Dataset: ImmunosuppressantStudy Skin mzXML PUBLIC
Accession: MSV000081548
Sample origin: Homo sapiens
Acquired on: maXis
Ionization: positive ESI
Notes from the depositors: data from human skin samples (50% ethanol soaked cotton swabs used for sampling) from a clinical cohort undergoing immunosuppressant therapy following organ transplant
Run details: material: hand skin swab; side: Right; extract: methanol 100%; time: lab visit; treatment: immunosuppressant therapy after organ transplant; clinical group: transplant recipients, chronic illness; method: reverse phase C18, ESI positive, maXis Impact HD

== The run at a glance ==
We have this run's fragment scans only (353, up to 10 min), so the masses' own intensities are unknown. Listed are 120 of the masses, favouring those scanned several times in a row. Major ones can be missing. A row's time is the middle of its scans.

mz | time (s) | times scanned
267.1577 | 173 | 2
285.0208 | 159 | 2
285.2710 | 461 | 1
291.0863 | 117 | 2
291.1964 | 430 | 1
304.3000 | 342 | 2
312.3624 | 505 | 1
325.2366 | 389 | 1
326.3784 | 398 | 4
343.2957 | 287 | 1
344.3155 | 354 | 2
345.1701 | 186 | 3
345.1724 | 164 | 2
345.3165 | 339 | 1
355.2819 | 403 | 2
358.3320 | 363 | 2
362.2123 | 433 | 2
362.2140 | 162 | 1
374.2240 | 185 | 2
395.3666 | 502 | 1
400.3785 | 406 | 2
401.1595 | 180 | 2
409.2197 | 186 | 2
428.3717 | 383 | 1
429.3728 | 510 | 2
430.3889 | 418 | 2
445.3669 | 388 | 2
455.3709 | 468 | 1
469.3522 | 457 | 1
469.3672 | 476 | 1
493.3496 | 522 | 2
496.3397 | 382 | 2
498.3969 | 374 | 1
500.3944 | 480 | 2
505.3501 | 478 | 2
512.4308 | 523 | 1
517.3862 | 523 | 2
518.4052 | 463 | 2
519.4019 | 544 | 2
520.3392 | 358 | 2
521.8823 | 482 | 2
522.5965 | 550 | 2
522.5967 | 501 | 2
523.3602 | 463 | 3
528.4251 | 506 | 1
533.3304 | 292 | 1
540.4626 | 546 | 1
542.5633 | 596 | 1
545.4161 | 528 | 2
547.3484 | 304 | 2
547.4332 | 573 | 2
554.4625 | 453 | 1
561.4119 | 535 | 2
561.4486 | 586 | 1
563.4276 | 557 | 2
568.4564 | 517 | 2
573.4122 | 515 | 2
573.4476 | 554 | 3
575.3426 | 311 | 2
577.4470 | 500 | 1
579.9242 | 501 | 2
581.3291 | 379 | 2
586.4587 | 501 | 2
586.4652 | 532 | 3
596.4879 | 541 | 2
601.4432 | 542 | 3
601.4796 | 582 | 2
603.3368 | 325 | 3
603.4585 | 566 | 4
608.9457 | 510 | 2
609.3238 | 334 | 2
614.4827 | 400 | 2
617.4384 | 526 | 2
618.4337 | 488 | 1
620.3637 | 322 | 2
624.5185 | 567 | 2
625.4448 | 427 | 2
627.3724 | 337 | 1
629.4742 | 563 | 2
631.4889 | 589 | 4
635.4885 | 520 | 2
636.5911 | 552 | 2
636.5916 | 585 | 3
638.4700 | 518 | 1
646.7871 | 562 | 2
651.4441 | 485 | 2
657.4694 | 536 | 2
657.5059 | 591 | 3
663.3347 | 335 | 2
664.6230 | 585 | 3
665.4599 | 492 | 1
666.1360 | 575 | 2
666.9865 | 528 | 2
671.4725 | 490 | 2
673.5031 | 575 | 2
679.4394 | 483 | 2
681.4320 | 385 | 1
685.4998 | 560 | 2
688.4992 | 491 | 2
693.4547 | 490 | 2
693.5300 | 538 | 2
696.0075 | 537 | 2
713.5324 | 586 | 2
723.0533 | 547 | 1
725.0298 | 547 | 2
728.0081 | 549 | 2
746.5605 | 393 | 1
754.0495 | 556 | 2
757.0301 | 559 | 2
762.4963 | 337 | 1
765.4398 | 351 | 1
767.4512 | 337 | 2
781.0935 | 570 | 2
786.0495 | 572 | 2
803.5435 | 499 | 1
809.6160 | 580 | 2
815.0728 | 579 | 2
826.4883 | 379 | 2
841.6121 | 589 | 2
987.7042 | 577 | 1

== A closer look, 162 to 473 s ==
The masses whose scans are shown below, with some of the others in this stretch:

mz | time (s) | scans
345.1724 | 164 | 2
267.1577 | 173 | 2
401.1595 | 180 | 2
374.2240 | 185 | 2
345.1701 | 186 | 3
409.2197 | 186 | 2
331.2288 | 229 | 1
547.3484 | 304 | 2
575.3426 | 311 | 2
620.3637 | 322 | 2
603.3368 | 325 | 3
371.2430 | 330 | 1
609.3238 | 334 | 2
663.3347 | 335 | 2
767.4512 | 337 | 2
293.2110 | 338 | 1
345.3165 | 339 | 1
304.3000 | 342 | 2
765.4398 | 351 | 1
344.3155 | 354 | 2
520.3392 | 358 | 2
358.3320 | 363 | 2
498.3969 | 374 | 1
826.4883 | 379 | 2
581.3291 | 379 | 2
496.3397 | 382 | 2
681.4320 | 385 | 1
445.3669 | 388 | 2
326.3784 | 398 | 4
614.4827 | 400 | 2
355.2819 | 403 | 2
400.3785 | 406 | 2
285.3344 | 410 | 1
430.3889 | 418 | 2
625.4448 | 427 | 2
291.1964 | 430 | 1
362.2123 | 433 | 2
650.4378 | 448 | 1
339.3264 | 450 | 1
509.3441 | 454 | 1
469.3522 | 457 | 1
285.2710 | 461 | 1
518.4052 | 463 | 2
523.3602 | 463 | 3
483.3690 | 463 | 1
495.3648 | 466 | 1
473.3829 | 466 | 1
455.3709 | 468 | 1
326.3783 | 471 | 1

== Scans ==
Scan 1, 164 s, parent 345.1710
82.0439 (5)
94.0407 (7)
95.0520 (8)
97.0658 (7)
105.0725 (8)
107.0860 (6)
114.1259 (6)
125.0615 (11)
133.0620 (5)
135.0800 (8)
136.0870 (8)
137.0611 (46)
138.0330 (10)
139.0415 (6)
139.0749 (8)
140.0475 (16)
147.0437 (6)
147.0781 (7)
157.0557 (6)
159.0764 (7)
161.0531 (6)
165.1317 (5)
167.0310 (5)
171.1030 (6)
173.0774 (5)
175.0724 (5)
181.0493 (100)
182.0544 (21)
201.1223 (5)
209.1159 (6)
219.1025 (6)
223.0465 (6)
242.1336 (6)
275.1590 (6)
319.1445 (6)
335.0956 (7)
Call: Likely formula C20H24O5 ([M+H]+, ion C20H25O5+). This scan alone may not settle the call. Confidence 0.87.
Structure candidates for C20H24O5 [M+H]+, most likely first:
- 3,4-Divanillyltetrahydrofuran, COc1cc(CC2COCC2Cc2ccc(O)c(OC)c2)ccc1O, p=7%
- CCOc1cccc(OC(=O)OC)c1COc1cc(C)c(C)cc1C, p=3%
- CCOc1cccc(OC(=O)OC)c1COc1ccc(CC)c(C)c1, p=3%
- CCOc1cccc(OC(=O)OC)c1COc1ccc(C)cc1CC, p=3%
- not listed, p=84%

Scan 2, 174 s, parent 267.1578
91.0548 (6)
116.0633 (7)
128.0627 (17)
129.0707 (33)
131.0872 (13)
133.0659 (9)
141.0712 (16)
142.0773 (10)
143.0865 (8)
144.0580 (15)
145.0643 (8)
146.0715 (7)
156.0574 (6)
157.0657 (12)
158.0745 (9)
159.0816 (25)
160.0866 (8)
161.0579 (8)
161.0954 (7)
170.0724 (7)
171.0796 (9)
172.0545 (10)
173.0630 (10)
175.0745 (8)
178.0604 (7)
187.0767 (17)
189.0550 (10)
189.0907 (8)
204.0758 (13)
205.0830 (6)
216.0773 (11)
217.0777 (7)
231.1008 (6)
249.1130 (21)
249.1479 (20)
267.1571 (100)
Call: Mass differences fit H2O to 249.1479. Low-mass fragments fit 91.0548 C7H7+.

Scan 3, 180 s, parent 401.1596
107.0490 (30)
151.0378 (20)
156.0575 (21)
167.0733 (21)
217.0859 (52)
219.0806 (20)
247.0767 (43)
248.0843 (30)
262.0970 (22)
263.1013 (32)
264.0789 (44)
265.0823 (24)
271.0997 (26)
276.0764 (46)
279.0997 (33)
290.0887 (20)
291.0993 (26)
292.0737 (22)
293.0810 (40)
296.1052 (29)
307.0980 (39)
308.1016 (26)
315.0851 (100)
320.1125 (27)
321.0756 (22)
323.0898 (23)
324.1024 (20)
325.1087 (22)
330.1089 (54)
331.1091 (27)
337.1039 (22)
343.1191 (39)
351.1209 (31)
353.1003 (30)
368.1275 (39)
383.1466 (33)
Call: Assigned ions: 315.0851 C17H15O6+, 307.0980 C19H15O4+, 217.0859 C13H13O3+. Tentatively syringaresinol, COc1cc(C2OCC3C(c4cc(OC)c(O)c(OC)c4)OCC23)cc(OC)c1O or a related isomer (C22H26O8, [M+H-H2O]+). Confidence 0.61.
Structure candidates for C22H26O8 [M+H-H2O]+, most likely first:
- syringaresinol, COc1cc(C2OCC3C(c4cc(OC)c(O)c(OC)c4)OCC23)cc(OC)c1O, p=46%
- not listed, p=54%

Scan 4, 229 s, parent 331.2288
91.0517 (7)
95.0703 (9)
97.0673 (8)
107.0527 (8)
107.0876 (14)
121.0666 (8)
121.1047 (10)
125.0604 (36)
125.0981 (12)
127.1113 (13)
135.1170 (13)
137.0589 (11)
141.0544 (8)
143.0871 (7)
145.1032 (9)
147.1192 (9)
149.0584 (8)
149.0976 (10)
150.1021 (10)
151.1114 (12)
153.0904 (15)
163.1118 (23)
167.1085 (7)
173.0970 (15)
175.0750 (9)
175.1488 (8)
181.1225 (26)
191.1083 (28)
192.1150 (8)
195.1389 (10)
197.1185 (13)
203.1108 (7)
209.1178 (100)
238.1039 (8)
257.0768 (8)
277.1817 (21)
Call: Tentative composition C21H31O3+. This scan alone may not settle the call. Confidence 0.75.

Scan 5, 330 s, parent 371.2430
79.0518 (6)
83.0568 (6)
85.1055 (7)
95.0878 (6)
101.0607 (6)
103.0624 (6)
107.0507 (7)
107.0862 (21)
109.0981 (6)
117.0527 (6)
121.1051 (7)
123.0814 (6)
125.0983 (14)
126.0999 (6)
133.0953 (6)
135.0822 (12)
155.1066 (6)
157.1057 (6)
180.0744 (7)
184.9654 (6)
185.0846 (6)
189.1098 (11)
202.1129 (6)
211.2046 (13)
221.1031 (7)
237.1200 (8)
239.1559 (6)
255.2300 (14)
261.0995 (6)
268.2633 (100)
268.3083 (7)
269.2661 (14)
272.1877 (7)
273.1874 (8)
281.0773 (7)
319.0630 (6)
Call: Low-mass fragments fit 123.0814 C8H11O+, 107.0862 C8H11+, 101.0607 C5H9O2+.

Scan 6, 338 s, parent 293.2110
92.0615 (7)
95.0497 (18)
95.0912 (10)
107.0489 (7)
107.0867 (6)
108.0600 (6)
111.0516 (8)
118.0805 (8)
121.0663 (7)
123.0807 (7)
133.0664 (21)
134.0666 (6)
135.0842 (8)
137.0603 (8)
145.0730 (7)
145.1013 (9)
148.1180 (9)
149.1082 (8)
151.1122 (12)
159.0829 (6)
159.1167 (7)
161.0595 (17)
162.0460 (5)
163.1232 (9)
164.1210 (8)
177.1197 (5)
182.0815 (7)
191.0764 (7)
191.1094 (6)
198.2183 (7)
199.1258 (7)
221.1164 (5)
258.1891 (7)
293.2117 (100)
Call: Likely formula C18H28O3 ([M+H]+, ion C18H29O3+).

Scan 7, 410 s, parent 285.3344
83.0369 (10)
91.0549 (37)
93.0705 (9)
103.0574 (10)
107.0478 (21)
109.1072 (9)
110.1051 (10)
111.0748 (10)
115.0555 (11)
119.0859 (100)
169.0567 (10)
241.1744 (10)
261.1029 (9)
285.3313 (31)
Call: Unassigned.

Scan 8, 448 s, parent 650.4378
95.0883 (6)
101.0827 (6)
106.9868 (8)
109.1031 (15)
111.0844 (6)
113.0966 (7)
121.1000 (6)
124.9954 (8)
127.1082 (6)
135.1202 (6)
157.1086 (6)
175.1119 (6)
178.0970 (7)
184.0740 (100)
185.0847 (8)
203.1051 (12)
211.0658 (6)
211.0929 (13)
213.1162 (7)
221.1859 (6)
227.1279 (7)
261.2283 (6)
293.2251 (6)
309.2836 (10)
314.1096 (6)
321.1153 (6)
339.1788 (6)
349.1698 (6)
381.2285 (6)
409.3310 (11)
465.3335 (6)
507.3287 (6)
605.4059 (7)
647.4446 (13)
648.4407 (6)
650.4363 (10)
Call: Assigned ions: 409.3310 C25H45O4+, 184.0740 C5H15NO4P+, 113.0966 C7H13O+. Likely the lipid PC 25:1;O (C33H64NO9P, [M+H]+). Confidence 0.74.

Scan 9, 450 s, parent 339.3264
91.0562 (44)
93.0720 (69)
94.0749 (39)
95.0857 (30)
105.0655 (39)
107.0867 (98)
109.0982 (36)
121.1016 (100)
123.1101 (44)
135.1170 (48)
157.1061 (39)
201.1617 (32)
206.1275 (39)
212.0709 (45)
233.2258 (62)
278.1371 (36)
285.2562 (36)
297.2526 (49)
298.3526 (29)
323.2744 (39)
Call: Tentative composition C22H43O2+. Some main peaks are unassigned, so the spectrum may be mixed.

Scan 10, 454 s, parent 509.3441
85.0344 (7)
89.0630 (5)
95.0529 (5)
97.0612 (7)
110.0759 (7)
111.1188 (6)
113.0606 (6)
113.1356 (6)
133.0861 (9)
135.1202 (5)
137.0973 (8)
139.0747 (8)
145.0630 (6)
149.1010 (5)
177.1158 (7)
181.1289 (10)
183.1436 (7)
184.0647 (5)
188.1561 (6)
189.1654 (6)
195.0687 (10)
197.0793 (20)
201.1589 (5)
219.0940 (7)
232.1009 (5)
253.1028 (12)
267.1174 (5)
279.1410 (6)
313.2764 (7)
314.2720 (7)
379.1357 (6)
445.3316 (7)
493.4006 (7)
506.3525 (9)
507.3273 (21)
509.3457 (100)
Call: Tentative composition C29H49O7+. This scan alone may not settle the call.

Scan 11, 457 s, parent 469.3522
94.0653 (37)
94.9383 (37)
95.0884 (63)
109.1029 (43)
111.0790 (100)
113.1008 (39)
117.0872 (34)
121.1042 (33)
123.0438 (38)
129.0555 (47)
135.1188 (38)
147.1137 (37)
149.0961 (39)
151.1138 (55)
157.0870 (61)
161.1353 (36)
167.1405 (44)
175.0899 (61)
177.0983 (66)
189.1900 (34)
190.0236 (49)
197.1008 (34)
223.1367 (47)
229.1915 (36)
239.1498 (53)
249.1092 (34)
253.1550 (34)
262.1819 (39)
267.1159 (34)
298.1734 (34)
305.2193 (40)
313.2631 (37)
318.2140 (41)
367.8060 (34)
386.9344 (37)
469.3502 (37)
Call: Assigned ions: 239.1498 C10H23O6+, 157.0870 C8H13O3+. Tentative composition C27H49O6+. Some main peaks are unassigned, so the spectrum may be mixed.

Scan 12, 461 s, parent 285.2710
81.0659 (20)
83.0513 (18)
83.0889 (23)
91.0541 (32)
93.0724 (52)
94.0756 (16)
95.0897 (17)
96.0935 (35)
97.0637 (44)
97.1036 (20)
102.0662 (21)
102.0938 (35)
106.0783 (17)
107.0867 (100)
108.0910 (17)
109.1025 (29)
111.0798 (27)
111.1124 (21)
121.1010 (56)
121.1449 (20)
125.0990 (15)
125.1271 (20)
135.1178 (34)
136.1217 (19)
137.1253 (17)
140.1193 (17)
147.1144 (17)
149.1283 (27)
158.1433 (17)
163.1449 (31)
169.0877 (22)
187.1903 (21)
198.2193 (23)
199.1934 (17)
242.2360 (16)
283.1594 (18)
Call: Not annotated.

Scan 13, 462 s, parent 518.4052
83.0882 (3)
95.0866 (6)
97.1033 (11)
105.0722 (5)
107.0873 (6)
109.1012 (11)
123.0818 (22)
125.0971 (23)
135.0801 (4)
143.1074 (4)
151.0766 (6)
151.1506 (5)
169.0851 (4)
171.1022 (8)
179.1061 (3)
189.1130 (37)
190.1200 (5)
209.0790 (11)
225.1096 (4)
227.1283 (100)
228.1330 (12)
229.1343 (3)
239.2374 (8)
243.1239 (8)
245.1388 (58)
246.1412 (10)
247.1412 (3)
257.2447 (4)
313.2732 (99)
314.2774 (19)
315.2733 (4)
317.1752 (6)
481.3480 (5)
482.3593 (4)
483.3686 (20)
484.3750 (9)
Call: Tentative composition C28H56NO7+.

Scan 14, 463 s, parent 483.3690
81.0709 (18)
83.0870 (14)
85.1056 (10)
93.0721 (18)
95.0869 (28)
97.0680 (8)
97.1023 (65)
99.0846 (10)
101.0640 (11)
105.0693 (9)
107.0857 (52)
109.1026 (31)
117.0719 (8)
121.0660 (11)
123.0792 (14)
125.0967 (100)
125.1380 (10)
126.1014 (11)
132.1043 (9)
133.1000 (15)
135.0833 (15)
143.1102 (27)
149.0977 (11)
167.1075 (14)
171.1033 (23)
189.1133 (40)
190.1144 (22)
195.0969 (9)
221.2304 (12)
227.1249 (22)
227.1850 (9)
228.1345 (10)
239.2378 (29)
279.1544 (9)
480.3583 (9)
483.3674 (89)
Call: Tentative composition C28H51O6+. Possibly formed in the source.

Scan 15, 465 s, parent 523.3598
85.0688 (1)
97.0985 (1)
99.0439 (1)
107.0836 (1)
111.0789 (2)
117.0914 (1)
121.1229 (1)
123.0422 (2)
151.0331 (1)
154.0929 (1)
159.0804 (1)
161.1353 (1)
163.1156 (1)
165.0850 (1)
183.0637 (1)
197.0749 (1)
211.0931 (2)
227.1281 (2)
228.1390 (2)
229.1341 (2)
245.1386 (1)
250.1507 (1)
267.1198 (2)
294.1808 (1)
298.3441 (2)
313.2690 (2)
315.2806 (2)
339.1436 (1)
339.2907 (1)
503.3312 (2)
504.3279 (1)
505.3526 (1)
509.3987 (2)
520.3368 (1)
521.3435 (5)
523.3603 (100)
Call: The ion is C28H52NaO7+. This scan alone may not settle the call.

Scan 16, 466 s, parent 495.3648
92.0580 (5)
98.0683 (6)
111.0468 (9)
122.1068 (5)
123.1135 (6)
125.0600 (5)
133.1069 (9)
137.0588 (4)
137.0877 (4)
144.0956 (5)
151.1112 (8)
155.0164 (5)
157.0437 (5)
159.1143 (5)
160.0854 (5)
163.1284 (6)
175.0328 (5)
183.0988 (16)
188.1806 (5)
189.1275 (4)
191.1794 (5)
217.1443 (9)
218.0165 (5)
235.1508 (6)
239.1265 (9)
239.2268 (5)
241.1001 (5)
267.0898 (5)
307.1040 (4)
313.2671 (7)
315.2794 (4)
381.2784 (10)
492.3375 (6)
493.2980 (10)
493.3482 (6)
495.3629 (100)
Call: Tentative composition C27H52NaO6+. This ion alone may not settle the call.

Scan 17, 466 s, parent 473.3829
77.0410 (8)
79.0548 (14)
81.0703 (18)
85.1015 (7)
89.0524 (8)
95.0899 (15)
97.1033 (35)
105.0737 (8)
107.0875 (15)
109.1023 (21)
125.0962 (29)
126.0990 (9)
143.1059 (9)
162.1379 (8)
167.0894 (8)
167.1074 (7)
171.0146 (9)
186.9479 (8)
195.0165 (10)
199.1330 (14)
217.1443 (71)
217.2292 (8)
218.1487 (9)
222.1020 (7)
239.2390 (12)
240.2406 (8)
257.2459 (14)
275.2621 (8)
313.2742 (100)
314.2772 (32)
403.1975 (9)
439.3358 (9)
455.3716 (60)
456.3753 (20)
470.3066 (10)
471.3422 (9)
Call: Tentative composition C27H53O6+. This scan alone may not settle the call. Confidence 0.79.

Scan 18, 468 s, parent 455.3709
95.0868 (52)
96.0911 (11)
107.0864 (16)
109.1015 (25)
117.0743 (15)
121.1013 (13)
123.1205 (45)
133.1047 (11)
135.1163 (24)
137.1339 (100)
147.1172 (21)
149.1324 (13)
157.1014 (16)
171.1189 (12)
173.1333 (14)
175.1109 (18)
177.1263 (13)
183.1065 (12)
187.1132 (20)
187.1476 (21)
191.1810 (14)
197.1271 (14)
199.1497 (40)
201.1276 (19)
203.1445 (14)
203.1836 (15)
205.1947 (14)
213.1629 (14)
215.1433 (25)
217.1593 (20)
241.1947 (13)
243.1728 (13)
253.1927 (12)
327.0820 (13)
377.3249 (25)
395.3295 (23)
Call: Mass differences fit C6H6 to 377.3249. Low-mass fragments fit 157.1014 C12H13+, 147.1172 C11H15+, 135.1163 C10H15+, 109.1015 C8H13+, 107.0864 C8H11+.

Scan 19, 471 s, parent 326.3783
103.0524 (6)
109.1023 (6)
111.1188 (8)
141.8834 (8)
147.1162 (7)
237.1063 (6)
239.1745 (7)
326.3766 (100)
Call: The ion is C22H48N+. This scan alone may not settle the call.

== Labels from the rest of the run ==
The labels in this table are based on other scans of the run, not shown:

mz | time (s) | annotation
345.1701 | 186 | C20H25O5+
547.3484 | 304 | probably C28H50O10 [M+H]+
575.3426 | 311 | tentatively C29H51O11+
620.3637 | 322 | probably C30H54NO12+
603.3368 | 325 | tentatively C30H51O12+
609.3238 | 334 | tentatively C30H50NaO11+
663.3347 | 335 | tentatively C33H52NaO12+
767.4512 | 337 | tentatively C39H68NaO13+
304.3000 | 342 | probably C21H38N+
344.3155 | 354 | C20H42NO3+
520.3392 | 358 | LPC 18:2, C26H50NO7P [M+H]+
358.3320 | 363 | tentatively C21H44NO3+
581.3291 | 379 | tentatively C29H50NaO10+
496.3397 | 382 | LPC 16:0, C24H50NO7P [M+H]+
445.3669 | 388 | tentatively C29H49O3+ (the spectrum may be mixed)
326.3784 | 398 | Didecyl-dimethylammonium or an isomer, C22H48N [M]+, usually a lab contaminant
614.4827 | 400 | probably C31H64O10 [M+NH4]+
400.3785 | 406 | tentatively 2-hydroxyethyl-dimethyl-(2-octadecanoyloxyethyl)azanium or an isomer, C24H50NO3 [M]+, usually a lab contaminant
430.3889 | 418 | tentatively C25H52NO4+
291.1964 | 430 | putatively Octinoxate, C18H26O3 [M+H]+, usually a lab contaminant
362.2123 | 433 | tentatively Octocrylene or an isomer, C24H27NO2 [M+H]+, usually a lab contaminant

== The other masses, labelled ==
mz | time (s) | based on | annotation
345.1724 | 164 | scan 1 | probably C20H24O5 [M+H]+
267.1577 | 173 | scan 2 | unassigned
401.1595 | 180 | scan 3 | tentatively syringaresinol or an isomer, C22H26O8 [M+H-H2O]+
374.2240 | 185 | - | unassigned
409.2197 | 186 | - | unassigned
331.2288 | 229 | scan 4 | tentatively C21H31O3+
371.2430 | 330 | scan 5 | unassigned
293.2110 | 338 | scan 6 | probably C18H28O3 [M+H]+
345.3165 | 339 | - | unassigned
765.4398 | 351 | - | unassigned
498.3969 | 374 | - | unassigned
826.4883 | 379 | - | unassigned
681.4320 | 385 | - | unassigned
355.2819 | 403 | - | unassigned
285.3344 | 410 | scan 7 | unassigned
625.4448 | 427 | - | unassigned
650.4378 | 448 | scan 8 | likely PC 25:1;O, C33H64NO9P [M+H]+
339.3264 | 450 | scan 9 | tentatively C22H43O2+ (the spectrum may be mixed)
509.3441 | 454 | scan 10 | tentatively C29H49O7+
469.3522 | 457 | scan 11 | tentatively C27H49O6+ (the spectrum may be mixed)
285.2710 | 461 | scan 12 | unassigned
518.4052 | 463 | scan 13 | tentatively C28H56NO7+
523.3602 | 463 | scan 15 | probably C28H52NaO7+
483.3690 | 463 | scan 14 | tentatively C28H51O6+
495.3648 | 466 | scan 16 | tentatively C27H52NaO6+
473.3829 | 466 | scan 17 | tentatively C27H53O6+
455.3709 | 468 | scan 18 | unassigned
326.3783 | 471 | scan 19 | probably C22H48N+